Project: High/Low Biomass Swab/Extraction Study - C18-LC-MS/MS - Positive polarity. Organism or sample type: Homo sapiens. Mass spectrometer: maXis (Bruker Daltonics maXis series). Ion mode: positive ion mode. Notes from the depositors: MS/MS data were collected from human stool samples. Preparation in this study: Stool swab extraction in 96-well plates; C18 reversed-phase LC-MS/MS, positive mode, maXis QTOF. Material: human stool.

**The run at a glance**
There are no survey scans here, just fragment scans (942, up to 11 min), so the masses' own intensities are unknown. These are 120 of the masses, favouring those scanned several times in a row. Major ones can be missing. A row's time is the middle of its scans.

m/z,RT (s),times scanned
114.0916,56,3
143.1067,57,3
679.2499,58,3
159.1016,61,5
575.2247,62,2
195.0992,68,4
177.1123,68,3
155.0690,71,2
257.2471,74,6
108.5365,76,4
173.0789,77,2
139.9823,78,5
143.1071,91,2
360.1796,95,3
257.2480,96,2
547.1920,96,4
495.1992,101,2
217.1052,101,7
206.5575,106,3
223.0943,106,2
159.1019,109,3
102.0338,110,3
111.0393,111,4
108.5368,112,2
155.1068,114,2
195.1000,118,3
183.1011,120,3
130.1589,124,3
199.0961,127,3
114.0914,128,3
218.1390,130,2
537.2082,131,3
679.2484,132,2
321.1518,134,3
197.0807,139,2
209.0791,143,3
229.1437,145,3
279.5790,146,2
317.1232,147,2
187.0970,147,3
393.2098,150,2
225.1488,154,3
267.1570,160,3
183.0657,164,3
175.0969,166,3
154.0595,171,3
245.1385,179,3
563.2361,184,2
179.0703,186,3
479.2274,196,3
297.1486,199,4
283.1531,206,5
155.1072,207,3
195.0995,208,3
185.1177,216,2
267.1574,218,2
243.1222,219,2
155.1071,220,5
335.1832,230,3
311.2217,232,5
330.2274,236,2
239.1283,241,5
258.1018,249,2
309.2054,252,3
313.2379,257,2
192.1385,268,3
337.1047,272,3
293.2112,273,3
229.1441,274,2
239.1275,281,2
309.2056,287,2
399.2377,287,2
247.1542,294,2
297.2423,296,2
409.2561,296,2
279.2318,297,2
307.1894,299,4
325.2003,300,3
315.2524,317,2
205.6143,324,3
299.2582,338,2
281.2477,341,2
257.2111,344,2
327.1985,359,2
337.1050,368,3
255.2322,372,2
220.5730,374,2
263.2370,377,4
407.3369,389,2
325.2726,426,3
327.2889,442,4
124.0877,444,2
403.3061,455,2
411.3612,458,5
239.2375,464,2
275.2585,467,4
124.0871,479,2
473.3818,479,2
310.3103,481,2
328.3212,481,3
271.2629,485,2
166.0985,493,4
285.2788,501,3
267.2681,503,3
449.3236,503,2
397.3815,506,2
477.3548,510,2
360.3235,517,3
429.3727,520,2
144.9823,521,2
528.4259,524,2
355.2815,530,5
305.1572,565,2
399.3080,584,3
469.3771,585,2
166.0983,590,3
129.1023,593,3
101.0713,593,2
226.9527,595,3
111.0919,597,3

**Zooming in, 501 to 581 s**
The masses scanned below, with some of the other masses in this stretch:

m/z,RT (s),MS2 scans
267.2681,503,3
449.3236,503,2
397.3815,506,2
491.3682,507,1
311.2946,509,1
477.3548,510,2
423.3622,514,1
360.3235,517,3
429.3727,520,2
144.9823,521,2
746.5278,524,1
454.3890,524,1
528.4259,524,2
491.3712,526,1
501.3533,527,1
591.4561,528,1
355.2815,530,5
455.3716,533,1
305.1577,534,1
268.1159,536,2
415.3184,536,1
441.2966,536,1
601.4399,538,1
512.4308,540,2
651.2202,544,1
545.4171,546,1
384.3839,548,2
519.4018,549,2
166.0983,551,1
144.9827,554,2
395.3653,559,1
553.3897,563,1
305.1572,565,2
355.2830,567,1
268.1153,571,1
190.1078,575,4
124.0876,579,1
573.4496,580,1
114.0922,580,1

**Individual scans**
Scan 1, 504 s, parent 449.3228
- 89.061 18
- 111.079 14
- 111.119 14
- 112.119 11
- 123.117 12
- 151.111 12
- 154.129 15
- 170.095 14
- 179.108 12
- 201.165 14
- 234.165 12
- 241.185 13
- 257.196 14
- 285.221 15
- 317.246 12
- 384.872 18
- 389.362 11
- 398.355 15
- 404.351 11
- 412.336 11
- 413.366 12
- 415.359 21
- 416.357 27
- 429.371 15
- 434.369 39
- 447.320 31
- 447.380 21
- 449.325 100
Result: Low-mass fragments fit 123.117 C9H15+, 89.061 C4H9O2+.

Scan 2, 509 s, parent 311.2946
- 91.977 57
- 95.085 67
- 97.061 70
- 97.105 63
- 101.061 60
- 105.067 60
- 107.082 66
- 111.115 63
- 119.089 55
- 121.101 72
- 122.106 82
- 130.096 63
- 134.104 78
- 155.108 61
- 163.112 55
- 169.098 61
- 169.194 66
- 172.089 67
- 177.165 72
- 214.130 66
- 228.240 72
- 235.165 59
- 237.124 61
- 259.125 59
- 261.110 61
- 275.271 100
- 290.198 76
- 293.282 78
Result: The ion is C20H39O2+. Some main peaks are unassigned, so the spectrum may be mixed.

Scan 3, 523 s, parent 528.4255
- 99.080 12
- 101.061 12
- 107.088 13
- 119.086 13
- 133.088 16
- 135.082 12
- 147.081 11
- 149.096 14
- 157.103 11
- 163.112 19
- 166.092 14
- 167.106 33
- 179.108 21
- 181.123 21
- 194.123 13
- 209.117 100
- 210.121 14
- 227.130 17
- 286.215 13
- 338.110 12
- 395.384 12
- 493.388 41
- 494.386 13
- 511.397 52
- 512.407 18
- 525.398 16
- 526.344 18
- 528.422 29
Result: Losses from the precursor: NH3 to 511.397, H2O + NH3 to 493.388. Candidate ion formulas, none certain: C30H58NO6+, score 0.77. Top candidate: [M+NH4]+ of C30H54O6. If C30H58NO6+: assigned ions: 511.397 C30H55O6+, 494.386 C29H52NO5+, 493.388 C30H53O5+, 286.215 C19H28NO+, 209.117 C12H17O3+, 181.123 C11H17O2+, 179.108 C11H15O2+, 167.106 C10H15O2+, 163.112 C11H15O+, 157.103 C12H13+, 149.096 C10H13O+, 147.081 C10H11O+, 135.082 C9H11O+, 119.086 C9H11+, 101.061 C5H9O2+, 99.080 C6H11O+.

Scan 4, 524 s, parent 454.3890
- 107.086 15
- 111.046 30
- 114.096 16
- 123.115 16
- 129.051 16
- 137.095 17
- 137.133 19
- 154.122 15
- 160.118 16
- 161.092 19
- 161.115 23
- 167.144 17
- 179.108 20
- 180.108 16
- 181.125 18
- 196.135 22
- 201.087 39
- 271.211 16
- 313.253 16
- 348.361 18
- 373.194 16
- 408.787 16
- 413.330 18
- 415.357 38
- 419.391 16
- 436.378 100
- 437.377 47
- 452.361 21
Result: Losses from the precursor: H2O to 436.378. Low-mass fragments fit 137.133 C10H17+, 107.086 C8H11+.

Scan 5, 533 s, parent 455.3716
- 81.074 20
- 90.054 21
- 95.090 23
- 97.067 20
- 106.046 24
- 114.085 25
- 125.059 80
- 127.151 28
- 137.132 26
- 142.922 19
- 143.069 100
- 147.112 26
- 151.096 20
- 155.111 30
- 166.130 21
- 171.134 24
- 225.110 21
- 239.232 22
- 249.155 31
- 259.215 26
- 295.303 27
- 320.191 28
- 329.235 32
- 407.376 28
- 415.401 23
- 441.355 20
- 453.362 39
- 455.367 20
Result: Low-mass fragments fit 147.112 C6H15N2O2+, 90.054 C3H8NO2+.

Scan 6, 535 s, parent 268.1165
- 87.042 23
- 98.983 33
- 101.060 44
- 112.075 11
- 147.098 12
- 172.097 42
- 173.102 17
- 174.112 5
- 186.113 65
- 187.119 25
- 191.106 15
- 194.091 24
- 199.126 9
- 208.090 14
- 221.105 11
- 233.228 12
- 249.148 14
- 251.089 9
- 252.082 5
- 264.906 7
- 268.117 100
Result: C11H19NNaO5+; most likely C11H19NO5 as [M+Na]+. No structure assigned. This scan alone may not settle the call. Estimated probability 0.72.
Assigned peaks:
  268.117 = C11H19NNaO5+ (precursor)
  252.082 = C10H15NNaO5+ (CH4 lost)
  251.089 = C11H16NaO5+ (NH3 lost)
  191.106 = C10H16NaO2+ (CH3NO3 lost)
  186.113 = C9H16NO3+ (C2H3NaO2 lost)
  174.112 = C8H16NO3+ (C3H3NaO2 lost)
  172.097 = C8H14NO3+ (C3H5NaO2 lost)
  101.060 = C5H9O2+ (C6H10NNaO3 lost)
Structure candidates for C11H19NO5 [M+Na]+, most likely first:
  CCC(=O)OCCN(CCOC(C)=O)C(C)=O (in silico), p=8%
  2-[formyl(2-propanoyloxyethyl)amino]ethyl propanoate, CCC(=O)OCCN(C=O)CCOC(=O)CC, p=7%
  something else, p=85%

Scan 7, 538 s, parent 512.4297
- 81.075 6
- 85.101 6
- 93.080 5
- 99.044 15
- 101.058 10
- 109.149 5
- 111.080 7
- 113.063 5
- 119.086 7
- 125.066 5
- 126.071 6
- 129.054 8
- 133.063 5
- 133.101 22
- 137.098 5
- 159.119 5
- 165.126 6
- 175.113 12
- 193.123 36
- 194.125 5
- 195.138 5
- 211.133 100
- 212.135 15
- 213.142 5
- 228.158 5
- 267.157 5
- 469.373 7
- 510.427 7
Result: Best ion formula, uncertain: C30H58NO5+. Estimated probability 0.55.
Assigned peaks:
  228.158 = C12H22NO3+
  211.133 = C12H19O3+
  195.138 = C12H19O2+
  193.123 = C12H17O2+
  175.113 = C12H15O+
  137.098 = C9H13O+
  133.101 = C10H13+
  129.054 = C6H9O3+
  119.086 = C9H11+
  111.080 = C7H11O+
  101.058 = C5H9O2+
  99.044 = C5H7O2+
  85.101 = C6H13+

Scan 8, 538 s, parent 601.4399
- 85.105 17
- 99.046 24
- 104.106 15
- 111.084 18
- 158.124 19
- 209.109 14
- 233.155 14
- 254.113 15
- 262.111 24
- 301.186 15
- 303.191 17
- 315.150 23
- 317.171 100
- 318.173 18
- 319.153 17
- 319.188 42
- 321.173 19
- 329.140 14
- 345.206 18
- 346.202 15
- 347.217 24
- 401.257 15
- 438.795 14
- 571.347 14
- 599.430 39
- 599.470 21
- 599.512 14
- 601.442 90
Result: Low-mass fragments fit 104.106 C5H14NO+.

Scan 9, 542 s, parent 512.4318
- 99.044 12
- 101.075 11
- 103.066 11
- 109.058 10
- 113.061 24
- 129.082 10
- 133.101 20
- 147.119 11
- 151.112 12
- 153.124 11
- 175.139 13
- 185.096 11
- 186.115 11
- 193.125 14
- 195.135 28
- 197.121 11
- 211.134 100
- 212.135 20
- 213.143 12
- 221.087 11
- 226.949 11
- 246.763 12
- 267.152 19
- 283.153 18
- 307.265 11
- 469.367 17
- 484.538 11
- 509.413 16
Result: Low-mass fragments fit 133.101 C10H13+.

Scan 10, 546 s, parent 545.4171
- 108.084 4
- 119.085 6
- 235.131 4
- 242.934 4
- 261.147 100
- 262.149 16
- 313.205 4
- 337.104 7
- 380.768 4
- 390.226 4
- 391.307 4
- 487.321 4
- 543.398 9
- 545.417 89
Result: Candidate ion formulas, none certain: C29H57N2O7+, score 0.11.

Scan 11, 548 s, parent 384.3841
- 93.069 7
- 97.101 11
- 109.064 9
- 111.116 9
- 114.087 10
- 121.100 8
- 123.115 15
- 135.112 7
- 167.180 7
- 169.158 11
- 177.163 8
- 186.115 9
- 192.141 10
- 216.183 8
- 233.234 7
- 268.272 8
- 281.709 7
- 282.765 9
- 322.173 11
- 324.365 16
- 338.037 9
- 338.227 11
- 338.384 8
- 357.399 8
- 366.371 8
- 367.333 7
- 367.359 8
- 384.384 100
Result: Best ion formula, uncertain: C24H50NO2+.

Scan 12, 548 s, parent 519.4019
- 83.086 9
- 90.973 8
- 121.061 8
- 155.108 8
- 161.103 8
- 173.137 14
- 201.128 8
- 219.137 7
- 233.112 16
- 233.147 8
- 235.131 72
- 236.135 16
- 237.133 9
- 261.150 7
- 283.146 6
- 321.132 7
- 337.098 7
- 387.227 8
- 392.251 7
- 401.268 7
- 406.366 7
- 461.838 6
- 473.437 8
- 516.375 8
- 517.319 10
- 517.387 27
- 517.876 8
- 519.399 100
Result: Low-mass fragments fit 155.108 C9H15O2+, 83.086 C6H11+.

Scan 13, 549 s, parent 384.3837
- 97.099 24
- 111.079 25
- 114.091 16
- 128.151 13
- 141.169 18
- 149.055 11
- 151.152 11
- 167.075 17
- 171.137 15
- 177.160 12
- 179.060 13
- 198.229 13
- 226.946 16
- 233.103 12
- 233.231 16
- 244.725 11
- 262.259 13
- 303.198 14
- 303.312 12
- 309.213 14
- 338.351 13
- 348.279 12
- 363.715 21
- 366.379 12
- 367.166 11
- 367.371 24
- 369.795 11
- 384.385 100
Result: Best ion formula, uncertain: C24H50NO2+. Some main peaks are unassigned, so the spectrum may be mixed.

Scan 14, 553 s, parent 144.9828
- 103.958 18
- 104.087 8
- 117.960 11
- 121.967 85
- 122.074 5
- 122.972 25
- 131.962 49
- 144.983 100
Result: Reads as iron adduct ion (FeC3H7NO2+). This scan alone may not settle the call. Estimated probability 0.92.

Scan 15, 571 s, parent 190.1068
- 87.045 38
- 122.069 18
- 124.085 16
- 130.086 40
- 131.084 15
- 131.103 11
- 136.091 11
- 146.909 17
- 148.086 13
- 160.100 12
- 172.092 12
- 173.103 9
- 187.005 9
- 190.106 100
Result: Best ion formula, uncertain: C8H16NO4+.

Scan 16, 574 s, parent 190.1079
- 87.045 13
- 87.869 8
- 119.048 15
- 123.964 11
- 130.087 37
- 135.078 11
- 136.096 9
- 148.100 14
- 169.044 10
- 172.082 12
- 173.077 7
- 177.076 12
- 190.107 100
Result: Best ion formula, uncertain: C8H16NO4+.

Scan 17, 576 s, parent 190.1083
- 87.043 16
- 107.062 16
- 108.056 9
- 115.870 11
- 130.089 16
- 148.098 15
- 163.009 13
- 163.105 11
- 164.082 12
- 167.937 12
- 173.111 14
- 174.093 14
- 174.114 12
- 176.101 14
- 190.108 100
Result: Best ion formula, uncertain: C8H16NO4+. This scan alone may not settle the call.

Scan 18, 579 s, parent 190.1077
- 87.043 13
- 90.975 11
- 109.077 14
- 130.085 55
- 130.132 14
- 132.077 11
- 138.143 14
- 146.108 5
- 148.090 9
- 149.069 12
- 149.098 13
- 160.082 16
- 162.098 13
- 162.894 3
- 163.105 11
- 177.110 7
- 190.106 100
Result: The ion is C8H16NO4+. This scan alone may not settle the call. Some main peaks are unassigned, so the spectrum may be mixed.

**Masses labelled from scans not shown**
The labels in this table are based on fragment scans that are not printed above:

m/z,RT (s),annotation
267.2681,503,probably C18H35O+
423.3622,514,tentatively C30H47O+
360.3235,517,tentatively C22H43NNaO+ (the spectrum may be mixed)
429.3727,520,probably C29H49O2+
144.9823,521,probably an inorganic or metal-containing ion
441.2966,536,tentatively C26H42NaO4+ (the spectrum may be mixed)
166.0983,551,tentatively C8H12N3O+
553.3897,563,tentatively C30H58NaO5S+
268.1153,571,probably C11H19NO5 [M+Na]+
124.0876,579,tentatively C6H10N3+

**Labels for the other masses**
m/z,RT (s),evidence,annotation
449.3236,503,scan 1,unknown
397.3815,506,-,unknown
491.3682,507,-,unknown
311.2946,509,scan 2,probably C20H39O2+ (the spectrum may be mixed)
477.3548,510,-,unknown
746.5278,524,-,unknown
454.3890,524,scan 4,unknown
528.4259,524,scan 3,unknown
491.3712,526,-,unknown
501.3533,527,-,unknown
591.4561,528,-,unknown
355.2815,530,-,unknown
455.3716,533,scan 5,unknown
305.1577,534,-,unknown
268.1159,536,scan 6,probably C11H19NO5 [M+Na]+
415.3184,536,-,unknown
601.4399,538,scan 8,unknown
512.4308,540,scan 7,tentatively C30H58NO5+
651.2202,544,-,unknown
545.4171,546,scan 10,unknown
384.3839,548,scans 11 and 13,tentatively C24H50NO2+
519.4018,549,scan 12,unknown
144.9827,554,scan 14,probably an iron adduct ion
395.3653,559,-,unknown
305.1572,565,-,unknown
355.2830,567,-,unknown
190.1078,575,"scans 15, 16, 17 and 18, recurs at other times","tentatively C8H16NO4+ (perhaps background, or a peak's tail)"
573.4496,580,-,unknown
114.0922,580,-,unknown